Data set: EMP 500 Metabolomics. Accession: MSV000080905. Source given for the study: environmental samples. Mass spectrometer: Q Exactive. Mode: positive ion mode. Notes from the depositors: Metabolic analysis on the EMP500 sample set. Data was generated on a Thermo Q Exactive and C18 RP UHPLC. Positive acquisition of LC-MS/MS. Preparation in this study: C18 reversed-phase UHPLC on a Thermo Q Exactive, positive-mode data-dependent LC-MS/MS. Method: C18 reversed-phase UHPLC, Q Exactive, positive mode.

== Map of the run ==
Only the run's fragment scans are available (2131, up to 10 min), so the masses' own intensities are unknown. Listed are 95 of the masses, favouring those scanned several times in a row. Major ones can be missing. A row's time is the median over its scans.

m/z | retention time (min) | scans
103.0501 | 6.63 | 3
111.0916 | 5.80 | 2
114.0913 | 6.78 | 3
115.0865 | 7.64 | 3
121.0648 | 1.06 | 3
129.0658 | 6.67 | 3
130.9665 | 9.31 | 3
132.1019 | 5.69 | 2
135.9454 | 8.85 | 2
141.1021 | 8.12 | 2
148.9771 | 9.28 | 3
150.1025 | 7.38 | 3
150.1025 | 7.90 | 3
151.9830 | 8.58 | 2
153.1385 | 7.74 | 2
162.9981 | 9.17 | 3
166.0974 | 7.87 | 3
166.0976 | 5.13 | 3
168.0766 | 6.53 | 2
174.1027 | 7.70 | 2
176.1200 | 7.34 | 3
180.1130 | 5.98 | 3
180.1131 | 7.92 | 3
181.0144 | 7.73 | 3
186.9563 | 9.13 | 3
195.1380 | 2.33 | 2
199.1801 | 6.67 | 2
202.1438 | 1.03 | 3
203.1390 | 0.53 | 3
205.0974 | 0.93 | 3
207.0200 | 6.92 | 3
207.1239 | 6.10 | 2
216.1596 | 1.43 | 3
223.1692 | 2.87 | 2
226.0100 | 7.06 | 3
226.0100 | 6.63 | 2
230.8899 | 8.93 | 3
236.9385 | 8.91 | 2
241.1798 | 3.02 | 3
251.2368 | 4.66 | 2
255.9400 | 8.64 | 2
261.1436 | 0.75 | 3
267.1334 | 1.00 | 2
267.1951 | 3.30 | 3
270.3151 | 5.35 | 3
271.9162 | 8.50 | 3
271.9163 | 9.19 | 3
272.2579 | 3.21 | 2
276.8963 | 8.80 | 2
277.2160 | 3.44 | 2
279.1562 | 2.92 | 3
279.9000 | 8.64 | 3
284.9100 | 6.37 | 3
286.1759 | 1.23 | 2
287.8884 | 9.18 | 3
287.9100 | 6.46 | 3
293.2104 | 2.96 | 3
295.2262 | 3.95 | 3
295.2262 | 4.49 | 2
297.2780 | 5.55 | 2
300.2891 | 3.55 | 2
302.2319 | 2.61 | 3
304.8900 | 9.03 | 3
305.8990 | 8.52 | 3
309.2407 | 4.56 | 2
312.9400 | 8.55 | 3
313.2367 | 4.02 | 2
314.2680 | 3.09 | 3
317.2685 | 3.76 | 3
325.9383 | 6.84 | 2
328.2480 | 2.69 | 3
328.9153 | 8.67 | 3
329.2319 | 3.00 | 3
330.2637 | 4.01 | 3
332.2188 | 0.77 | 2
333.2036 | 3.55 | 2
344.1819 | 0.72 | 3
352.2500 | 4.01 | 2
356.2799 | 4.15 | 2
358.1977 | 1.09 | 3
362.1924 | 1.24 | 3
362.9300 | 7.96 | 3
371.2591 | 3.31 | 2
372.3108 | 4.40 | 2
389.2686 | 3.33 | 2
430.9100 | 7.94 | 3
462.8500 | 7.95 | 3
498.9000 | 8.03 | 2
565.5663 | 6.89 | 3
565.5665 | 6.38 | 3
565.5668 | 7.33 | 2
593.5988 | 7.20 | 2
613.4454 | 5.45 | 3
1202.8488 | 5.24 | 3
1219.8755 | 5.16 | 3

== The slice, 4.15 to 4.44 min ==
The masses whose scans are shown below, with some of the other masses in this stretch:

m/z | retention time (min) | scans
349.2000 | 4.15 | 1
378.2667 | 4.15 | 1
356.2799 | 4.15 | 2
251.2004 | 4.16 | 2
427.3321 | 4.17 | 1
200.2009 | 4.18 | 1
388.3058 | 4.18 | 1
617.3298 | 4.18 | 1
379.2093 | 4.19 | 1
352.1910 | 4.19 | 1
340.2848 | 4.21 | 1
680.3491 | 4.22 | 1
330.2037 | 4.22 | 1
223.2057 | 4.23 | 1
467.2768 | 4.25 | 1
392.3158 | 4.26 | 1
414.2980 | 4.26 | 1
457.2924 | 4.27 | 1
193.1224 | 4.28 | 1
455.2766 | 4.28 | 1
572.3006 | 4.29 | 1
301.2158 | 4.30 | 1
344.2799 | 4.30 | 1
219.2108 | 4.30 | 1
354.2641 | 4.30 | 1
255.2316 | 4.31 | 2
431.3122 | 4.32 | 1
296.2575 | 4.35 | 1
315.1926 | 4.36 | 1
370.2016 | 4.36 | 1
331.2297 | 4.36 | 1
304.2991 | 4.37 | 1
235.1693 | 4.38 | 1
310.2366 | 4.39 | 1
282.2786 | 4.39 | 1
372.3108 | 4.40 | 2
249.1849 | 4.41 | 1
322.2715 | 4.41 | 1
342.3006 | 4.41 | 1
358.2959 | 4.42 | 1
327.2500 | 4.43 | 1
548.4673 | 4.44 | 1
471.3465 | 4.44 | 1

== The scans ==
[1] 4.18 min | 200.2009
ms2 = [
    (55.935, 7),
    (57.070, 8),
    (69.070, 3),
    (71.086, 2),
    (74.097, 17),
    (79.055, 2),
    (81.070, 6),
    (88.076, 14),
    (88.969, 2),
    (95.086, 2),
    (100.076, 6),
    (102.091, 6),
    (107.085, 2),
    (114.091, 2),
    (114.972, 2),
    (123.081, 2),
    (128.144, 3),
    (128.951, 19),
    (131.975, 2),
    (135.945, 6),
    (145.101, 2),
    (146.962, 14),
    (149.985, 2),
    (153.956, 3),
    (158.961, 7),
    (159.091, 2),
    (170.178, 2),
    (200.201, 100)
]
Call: Ion C12H26NO+, likely [M+H]+ of C12H25NO; structure open. Confidence 0.93.
Peak assignments:
200.201 = C12H26NO+ (precursor)
128.144 = C8H18N+ (loss of C4H8O)
114.091 = C6H12NO+ (loss of C6H14)
107.085 = C8H11+
102.091 = C5H12NO+ (loss of C7H14)
100.076 = C5H10NO+
95.086 = C7H11+
88.076 = C4H10NO+
81.070 = C6H9+
79.055 = C6H7+
74.097 = C4H12N+
71.086 = C5H11+
69.070 = C5H9+
57.070 = C4H9+

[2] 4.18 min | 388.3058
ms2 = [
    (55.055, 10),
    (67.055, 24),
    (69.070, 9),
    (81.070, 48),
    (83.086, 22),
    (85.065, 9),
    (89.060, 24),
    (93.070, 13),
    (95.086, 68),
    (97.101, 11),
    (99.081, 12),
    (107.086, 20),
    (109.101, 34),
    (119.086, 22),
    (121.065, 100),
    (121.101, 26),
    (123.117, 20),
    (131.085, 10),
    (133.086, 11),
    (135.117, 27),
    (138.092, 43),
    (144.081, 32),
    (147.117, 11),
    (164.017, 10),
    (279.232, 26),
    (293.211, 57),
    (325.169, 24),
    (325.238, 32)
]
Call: Tentative composition C21H42NO5+. Confidence 0.55.
Peak assignments:
325.238 = C19H33O4+
293.211 = C18H29O3+
279.232 = C18H31O2+
147.117 = C11H15+
144.081 = C10H10N+
138.092 = C8H12NO+
135.117 = C10H15+
131.085 = C10H11+
123.117 = C9H15+
121.101 = C9H13+
121.065 = C8H9O+
119.086 = C9H11+
109.101 = C8H13+
107.086 = C8H11+
99.081 = C6H11O+
97.101 = C7H13+
95.086 = C7H11+
93.070 = C7H9+
85.065 = C5H9O+
83.086 = C6H11+
81.070 = C6H9+
69.070 = C5H9+
67.055 = C5H7+
55.055 = C4H7+

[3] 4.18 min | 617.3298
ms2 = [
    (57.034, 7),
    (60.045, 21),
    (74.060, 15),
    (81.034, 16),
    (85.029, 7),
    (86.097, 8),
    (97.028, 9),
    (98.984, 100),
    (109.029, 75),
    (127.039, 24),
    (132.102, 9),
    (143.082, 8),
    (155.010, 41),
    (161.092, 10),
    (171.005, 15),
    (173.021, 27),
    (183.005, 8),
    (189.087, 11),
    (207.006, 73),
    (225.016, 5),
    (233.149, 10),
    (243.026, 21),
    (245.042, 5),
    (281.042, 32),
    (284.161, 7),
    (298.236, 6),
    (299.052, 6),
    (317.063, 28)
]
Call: Ion C27H54O13P+, likely [M+H]+ of C27H53O13P; structure open. Confidence 0.75.
Peak assignments:
317.063 = C9H18O10P+
299.052 = C9H16O9P+
281.042 = C9H14O8P+
245.042 = C6H14O8P+
243.026 = C6H12O8P+
225.016 = C6H10O7P+
207.006 = C6H8O6P+
183.005 = C4H8O6P+
173.021 = C3H10O6P+
171.005 = C3H8O6P+
155.010 = C3H8O5P+
127.039 = C6H7O3+
109.029 = C6H5O2+
98.984 = H4O4P+
97.028 = C5H5O2+
85.029 = C4H5O2+
81.034 = C5H5O+
57.034 = C3H5O+

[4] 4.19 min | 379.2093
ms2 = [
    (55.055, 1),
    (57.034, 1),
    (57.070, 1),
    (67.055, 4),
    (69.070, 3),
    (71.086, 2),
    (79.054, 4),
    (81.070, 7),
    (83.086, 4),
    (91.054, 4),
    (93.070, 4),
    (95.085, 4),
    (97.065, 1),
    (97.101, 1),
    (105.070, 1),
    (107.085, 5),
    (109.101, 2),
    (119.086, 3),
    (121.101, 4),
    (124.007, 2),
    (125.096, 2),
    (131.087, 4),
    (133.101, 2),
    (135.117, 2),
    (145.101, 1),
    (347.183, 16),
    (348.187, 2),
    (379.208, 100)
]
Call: Tentative composition C19H32NaO6+. Confidence 0.76.
Peak assignments:
379.208 = C19H32NaO6+ (precursor)
347.183 = C18H28NaO5+ (loss of CH4O)
145.101 = C11H13+
135.117 = C10H15+
133.101 = C10H13+
131.087 = C10H11+
125.096 = C8H13O+
121.101 = C9H13+
119.086 = C9H11+
109.101 = C8H13+
107.085 = C8H11+
105.070 = C8H9+
97.101 = C7H13+
97.065 = C6H9O+
95.085 = C7H11+
93.070 = C7H9+
91.054 = C7H7+
83.086 = C6H11+
81.070 = C6H9+
79.054 = C6H7+
71.086 = C5H11+
69.070 = C5H9+
67.055 = C5H7+
57.070 = C4H9+
57.034 = C3H5O+
55.055 = C4H7+

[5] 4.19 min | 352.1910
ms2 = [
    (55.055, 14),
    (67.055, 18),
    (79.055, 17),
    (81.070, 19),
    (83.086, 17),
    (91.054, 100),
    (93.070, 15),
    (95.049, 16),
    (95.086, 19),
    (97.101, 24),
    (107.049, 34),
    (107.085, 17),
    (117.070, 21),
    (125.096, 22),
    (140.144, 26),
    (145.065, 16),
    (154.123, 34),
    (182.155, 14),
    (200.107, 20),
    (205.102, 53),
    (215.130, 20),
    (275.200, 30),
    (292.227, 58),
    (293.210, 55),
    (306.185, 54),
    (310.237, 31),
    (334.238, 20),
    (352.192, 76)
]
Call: Tentative composition C22H26NO3+. This ion alone may not settle the call. Confidence 0.68.
Peak assignments:
352.192 = C22H26NO3+ (precursor)
306.185 = C21H24NO+ (loss of CH2O2)
215.130 = C14H17NO+•
205.102 = C16H13+
200.107 = C13H14NO+
182.155 = C11H20NO+
154.123 = C9H16NO+
145.065 = C10H9O+
140.144 = C9H18N+
125.096 = C8H13O+
117.070 = C9H9+
107.085 = C8H11+
107.049 = C7H7O+
97.101 = C7H13+
95.086 = C7H11+
95.049 = C6H7O+
93.070 = C7H9+
91.054 = C7H7+
83.086 = C6H11+
81.070 = C6H9+
79.055 = C6H7+
67.055 = C5H7+
55.055 = C4H7+

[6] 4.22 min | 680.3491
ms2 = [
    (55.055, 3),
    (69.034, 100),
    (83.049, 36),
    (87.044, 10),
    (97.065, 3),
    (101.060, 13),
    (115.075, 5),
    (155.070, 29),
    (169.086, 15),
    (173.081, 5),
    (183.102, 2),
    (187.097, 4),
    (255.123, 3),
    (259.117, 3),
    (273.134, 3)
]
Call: Ion C31H54NO15+, likely [M+NH4]+ of C31H50O15; structure open. Confidence 0.98.
Peak assignments:
173.081 = C8H13O4+
169.086 = C9H13O3+
155.070 = C8H11O3+
115.075 = C6H11O2+
101.060 = C5H9O2+
87.044 = C4H7O2+
83.049 = C5H7O+
69.034 = C4H5O+

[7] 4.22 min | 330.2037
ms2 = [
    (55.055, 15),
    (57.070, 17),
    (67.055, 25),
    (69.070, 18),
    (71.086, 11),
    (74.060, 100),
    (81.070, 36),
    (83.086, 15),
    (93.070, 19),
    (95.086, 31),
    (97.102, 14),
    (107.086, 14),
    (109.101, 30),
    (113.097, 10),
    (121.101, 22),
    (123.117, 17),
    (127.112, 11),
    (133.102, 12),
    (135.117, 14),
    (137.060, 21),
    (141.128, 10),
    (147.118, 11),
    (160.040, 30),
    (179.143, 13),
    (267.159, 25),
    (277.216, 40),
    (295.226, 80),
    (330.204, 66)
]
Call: Ion C18H29NNaO3+, likely [M+Na]+ of C18H29NO3; structure open. This ion alone may not settle the call. Confidence 0.88.
Peak assignments:
330.204 = C18H29NNaO3+ (precursor)
277.216 = C18H29O2+ (loss of NNaO)
179.143 = C12H19O+
147.118 = C11H15+
141.128 = C9H17O+
137.060 = C8H9O2+
135.117 = C10H15+
133.102 = C10H13+
127.112 = C8H15O+
123.117 = C9H15+
121.101 = C9H13+
113.097 = C7H13O+
109.101 = C8H13+
107.086 = C8H11+
97.102 = C7H13+
95.086 = C7H11+
93.070 = C7H9+
83.086 = C6H11+
81.070 = C6H9+
74.060 = C3H8NO+
71.086 = C5H11+
69.070 = C5H9+
67.055 = C5H7+
57.070 = C4H9+
55.055 = C4H7+

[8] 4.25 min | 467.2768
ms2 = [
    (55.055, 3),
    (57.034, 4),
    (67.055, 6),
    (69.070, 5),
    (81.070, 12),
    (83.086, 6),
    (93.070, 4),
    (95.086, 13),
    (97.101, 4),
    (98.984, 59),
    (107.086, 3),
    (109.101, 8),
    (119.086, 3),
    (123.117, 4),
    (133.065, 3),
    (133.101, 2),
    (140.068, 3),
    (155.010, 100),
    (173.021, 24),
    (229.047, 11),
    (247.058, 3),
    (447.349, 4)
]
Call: Ion C22H44O8P+, likely [M+H]+ of C22H43O8P; structure open. Confidence 0.93. Class: Glycerophospholipids.
Peak assignments:
229.047 = C6H14O7P+
173.021 = C3H10O6P+
155.010 = C3H8O5P+
123.117 = C9H15+
109.101 = C8H13+
98.984 = H4O4P+
97.101 = C7H13+
95.086 = C7H11+
83.086 = C6H11+
81.070 = C6H9+
69.070 = C5H9+
67.055 = C5H7+
57.034 = C3H5O+

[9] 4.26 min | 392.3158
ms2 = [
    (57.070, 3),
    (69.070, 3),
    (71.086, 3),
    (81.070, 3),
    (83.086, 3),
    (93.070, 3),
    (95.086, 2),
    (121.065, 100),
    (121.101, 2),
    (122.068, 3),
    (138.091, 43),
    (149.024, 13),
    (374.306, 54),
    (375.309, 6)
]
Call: Ion C24H42NO3+, likely [M+H]+ of C24H41NO3; structure open. Confidence 0.85. Class: Phenols.
Peak assignments:
374.306 = C24H40NO2+ (loss of H2O)
149.024 = C8H5O3+
138.091 = C8H12NO+
121.065 = C8H9O+

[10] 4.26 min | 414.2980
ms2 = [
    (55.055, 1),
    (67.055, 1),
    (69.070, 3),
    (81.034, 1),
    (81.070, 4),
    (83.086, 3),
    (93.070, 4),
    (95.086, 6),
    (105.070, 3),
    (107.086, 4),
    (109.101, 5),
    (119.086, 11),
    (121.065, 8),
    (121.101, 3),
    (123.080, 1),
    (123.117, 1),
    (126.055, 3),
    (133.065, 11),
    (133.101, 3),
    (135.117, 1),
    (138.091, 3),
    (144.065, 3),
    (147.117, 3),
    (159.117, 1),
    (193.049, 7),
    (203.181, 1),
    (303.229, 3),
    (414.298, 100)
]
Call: Comes out with scan 9, and the two masses fit one molecule, C24H41NO3, as [M+H]+ there and [M+Na]+ here. The ion is then C24H41NNaO3+.
Peak assignments:
414.298 = C24H41NNaO3+ (precursor)
303.229 = C18H32NaO2+
159.117 = C12H15+
147.117 = C11H15+
144.065 = C6H10NO3+
138.091 = C8H12NO+
135.117 = C10H15+
133.101 = C10H13+
133.065 = C9H9O+
126.055 = C6H8NO2+
123.117 = C9H15+
123.080 = C8H11O+
121.101 = C9H13+
121.065 = C8H9O+
119.086 = C9H11+
109.101 = C8H13+
107.086 = C8H11+
105.070 = C8H9+
95.086 = C7H11+
93.070 = C7H9+
83.086 = C6H11+
81.070 = C6H9+
81.034 = C5H5O+
69.070 = C5H9+
67.055 = C5H7+
55.055 = C4H7+

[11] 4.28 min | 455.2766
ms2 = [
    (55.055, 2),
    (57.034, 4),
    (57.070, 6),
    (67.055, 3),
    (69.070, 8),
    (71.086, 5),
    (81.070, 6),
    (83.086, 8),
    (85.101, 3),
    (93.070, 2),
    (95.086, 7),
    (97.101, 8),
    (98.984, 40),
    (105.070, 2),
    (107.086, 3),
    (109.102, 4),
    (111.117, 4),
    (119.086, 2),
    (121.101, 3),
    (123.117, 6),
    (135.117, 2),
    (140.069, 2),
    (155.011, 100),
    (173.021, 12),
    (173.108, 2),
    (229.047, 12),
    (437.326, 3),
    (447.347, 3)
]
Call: Ion C21H44O8P+, likely [M+H]+ of C21H43O8P; structure open. Confidence 0.96. Class: Glycerophospholipids.
Peak assignments:
229.047 = C6H14O7P+
173.021 = C3H10O6P+
155.011 = C3H8O5P+
123.117 = C9H15+
111.117 = C8H15+
109.102 = C8H13+
98.984 = H4O4P+
97.101 = C7H13+
95.086 = C7H11+
83.086 = C6H11+
81.070 = C6H9+
71.086 = C5H11+
69.070 = C5H9+
57.070 = C4H9+
57.034 = C3H5O+

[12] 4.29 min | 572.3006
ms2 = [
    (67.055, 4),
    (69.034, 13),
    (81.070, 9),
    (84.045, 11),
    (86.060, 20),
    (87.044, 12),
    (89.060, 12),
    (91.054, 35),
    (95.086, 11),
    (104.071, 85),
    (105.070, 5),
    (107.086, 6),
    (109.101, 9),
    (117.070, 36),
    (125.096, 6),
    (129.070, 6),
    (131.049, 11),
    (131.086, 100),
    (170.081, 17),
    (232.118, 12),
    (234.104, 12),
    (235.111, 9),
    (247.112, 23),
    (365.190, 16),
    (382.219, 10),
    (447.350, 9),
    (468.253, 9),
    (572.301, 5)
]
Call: Tentative composition C35H42NO6+. Confidence 0.63.
Peak assignments:
572.301 = C35H42NO6+ (precursor)
468.253 = C31H34NO3+
382.219 = C27H28NO+
365.190 = C27H25O+
247.112 = C18H15O+
235.111 = C17H15O+
234.104 = C17H14O+•
232.118 = C10H18NO5+
170.081 = C8H12NO3+
131.086 = C10H11+
131.049 = C9H7O+
129.070 = C10H9+
125.096 = C8H13O+
117.070 = C9H9+
109.101 = C8H13+
107.086 = C8H11+
105.070 = C8H9+
104.071 = C4H10NO2+
95.086 = C7H11+
91.054 = C7H7+
87.044 = C4H7O2+
86.060 = C4H8NO+
84.045 = C4H6NO+
81.070 = C6H9+
69.034 = C4H5O+
67.055 = C5H7+

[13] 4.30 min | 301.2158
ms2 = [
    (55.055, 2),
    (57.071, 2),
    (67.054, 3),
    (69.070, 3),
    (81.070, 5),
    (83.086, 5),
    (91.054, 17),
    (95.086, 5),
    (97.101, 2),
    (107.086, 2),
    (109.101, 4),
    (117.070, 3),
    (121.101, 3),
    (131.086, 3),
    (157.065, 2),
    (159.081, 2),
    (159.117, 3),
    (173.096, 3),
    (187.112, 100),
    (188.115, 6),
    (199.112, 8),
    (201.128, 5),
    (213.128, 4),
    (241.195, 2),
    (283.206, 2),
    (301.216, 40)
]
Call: Composition C20H29O2+; not identified further. Confidence 1.00. Class: Prenol lipids.
Peak assignments:
301.216 = C20H29O2+ (precursor)
201.128 = C14H17O+
199.112 = C14H15O+
187.112 = C13H15O+
95.086 = C7H11+
91.054 = C7H7+
83.086 = C6H11+
81.070 = C6H9+

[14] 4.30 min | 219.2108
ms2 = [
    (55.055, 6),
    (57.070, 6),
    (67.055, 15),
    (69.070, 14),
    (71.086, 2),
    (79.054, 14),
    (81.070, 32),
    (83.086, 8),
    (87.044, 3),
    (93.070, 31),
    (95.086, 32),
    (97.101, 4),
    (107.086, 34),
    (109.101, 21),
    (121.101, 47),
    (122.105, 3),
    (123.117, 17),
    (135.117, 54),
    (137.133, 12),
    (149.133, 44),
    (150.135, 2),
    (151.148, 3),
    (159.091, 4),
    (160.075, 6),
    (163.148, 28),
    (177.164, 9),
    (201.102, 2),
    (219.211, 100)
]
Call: Composition C16H27+; not identified further. Confidence 1.00.
Peak assignments:
219.211 = C16H27+ (precursor)
177.164 = C13H21+ (loss of C3H6)
163.148 = C12H19+ (loss of C4H8)
151.148 = C11H19+ (loss of C5H8)
149.133 = C11H17+ (loss of C5H10)
137.133 = C10H17+ (loss of C6H10)
135.117 = C10H15+ (loss of C6H12)
123.117 = C9H15+ (loss of C7H12)
121.101 = C9H13+ (loss of C7H14)
109.101 = C8H13+
107.086 = C8H11+
97.101 = C7H13+
95.086 = C7H11+
93.070 = C7H9+
83.086 = C6H11+
81.070 = C6H9+
79.054 = C6H7+
69.070 = C5H9+
67.055 = C5H7+
57.070 = C4H9+
55.055 = C4H7+

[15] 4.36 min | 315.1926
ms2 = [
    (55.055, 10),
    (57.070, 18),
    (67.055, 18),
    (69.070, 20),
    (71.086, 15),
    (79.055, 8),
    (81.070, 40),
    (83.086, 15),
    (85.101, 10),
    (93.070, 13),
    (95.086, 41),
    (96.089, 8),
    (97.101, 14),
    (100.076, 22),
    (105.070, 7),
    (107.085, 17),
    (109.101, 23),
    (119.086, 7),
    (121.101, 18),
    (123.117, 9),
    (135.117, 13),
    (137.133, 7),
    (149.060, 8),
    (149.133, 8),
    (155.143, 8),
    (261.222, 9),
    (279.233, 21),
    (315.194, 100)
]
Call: Composition C18H28NaO3+; not identified further. This ion alone may not settle the call. Confidence 0.93.
Peak assignments:
315.194 = C18H28NaO3+ (precursor)
155.143 = C10H19O+
149.133 = C11H17+
149.060 = C9H9O2+
137.133 = C10H17+
135.117 = C10H15+
123.117 = C9H15+
121.101 = C9H13+
119.086 = C9H11+
109.101 = C8H13+
107.085 = C8H11+
105.070 = C8H9+
97.101 = C7H13+
95.086 = C7H11+
93.070 = C7H9+
85.101 = C6H13+
83.086 = C6H11+
81.070 = C6H9+
79.055 = C6H7+
71.086 = C5H11+
69.070 = C5H9+
67.055 = C5H7+
57.070 = C4H9+
55.055 = C4H7+

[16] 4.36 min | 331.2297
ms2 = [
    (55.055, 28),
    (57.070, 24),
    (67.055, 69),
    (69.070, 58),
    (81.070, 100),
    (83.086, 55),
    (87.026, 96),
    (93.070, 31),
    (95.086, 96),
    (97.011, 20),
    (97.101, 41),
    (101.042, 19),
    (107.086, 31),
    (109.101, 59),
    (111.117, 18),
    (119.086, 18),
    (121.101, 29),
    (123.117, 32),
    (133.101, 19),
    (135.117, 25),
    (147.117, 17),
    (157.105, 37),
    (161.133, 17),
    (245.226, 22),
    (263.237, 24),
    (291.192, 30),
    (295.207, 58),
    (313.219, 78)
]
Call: Level 4: C18H34O3S | [M+H]+.
Peak assignments:
313.219 = C18H33O2S+ (loss of H2O)
263.237 = C18H31O+
245.226 = C18H29+
161.133 = C12H17+
157.105 = C9H17S+
147.117 = C11H15+
135.117 = C10H15+
133.101 = C10H13+
123.117 = C9H15+
121.101 = C9H13+
119.086 = C9H11+
111.117 = C8H15+
109.101 = C8H13+
107.086 = C8H11+
101.042 = C5H9S+
97.101 = C7H13+
97.011 = C5H5S+
95.086 = C7H11+
93.070 = C7H9+
87.026 = C4H7S+
83.086 = C6H11+
81.070 = C6H9+
69.070 = C5H9+
67.055 = C5H7+
57.070 = C4H9+
55.055 = C4H7+

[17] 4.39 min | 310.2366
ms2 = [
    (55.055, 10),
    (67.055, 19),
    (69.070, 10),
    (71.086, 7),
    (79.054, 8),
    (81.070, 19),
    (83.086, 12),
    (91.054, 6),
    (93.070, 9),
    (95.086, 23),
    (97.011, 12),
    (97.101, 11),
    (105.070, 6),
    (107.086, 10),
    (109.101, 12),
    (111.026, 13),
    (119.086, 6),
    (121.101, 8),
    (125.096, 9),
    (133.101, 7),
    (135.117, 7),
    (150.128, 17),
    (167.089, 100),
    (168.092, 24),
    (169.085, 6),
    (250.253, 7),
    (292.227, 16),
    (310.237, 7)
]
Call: Tentative composition C18H32NO3+.

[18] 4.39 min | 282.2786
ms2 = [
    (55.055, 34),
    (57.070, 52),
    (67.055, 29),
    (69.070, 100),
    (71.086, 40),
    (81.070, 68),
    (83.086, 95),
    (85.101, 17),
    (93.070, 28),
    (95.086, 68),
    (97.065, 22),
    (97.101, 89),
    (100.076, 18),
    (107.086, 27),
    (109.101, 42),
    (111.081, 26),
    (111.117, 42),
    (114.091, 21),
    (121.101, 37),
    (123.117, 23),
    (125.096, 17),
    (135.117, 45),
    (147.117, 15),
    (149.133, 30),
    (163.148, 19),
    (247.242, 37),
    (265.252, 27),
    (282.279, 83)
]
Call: Composition C18H36NO+; not identified further. Confidence 1.00.
Peak assignments:
282.279 = C18H36NO+ (precursor)
265.252 = C18H33O+ (loss of NH3)
247.242 = C18H31+ (loss of H2O + NH3)
149.133 = C11H17+
147.117 = C11H15+
135.117 = C10H15+
125.096 = C8H13O+
123.117 = C9H15+
121.101 = C9H13+
114.091 = C6H12NO+
111.117 = C8H15+
111.081 = C7H11O+
109.101 = C8H13+
107.086 = C8H11+
100.076 = C5H10NO+
97.101 = C7H13+
97.065 = C6H9O+
95.086 = C7H11+
93.070 = C7H9+
85.101 = C6H13+
83.086 = C6H11+
81.070 = C6H9+
71.086 = C5H11+
69.070 = C5H9+
67.055 = C5H7+
57.070 = C4H9+
55.055 = C4H7+

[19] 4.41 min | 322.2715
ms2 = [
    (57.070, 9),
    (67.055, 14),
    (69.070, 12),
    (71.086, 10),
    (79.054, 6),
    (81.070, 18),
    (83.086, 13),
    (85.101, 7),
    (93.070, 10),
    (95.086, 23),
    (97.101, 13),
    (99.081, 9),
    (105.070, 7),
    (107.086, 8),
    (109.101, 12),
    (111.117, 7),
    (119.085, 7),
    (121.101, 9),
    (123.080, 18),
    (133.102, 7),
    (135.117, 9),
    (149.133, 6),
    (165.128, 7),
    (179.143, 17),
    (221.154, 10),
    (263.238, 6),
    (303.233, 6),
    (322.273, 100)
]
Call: Tentative composition C18H37NNaO2+. This ion alone may not settle the call. Confidence 0.90.
Peak assignments:
322.273 = C18H37NNaO2+ (precursor)
263.238 = C18H31O+
165.128 = C11H17O+
149.133 = C11H17+
135.117 = C10H15+
133.102 = C10H13+
123.080 = C8H11O+
121.101 = C9H13+
119.085 = C9H11+
111.117 = C8H15+
109.101 = C8H13+
107.086 = C8H11+
105.070 = C8H9+
99.081 = C6H11O+
97.101 = C7H13+
95.086 = C7H11+
93.070 = C7H9+
85.101 = C6H13+
83.086 = C6H11+
81.070 = C6H9+
79.054 = C6H7+
71.086 = C5H11+
69.070 = C5H9+
67.055 = C5H7+
57.070 = C4H9+

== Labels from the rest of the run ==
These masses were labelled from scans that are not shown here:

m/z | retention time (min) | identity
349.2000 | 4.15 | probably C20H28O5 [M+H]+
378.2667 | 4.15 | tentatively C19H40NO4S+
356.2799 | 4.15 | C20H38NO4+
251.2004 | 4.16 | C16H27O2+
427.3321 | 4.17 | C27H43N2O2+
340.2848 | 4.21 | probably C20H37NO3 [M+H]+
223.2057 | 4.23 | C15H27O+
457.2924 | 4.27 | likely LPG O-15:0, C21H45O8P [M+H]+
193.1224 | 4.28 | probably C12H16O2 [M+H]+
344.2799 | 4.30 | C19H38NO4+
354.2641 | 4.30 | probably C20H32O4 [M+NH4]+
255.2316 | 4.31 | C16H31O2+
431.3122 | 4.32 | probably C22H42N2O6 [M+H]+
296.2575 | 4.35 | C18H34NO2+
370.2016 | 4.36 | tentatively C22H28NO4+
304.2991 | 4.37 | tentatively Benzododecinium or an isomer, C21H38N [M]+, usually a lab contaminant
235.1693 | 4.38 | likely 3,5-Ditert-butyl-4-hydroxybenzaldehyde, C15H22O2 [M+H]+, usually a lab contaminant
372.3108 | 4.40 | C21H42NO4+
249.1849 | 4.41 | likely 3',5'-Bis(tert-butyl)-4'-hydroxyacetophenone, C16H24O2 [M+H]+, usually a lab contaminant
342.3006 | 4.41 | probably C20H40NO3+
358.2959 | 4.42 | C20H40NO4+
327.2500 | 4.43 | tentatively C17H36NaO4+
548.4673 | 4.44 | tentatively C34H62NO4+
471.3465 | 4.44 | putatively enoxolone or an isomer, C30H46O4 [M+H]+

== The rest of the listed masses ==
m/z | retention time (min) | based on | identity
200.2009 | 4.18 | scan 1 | probably C12H25NO [M+H]+
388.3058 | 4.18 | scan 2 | tentatively C21H42NO5+
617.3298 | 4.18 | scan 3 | probably C27H53O13P [M+H]+
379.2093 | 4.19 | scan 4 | tentatively C19H32NaO6+
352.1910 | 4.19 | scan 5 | tentatively C22H26NO3+
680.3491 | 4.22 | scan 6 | probably C31H50O15 [M+NH4]+
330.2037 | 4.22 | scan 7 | probably C18H29NO3 [M+Na]+
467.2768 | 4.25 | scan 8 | probably C22H43O8P [M+H]+
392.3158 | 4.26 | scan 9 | probably C24H41NO3 [M+H]+
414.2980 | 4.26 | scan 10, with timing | probably [M+Na]+ of the molecule that gives 392.3158 (C24H41NO3)
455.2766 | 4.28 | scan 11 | probably C21H43O8P [M+H]+
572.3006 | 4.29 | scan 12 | tentatively C35H42NO6+
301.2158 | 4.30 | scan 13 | C20H29O2+
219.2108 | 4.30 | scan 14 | C16H27+
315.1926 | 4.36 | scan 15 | probably C18H28NaO3+
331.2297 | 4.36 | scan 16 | probably C18H34O3S [M+H]+
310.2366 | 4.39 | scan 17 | tentatively C18H32NO3+
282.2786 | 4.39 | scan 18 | C18H36NO+
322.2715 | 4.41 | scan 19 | tentatively C18H37NNaO2+

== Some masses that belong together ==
- At 4.26 min, 2 masses probably come from one molecule, C24H41NO3: 392.3158 [M+H]+ and 414.2980 [M+Na]+.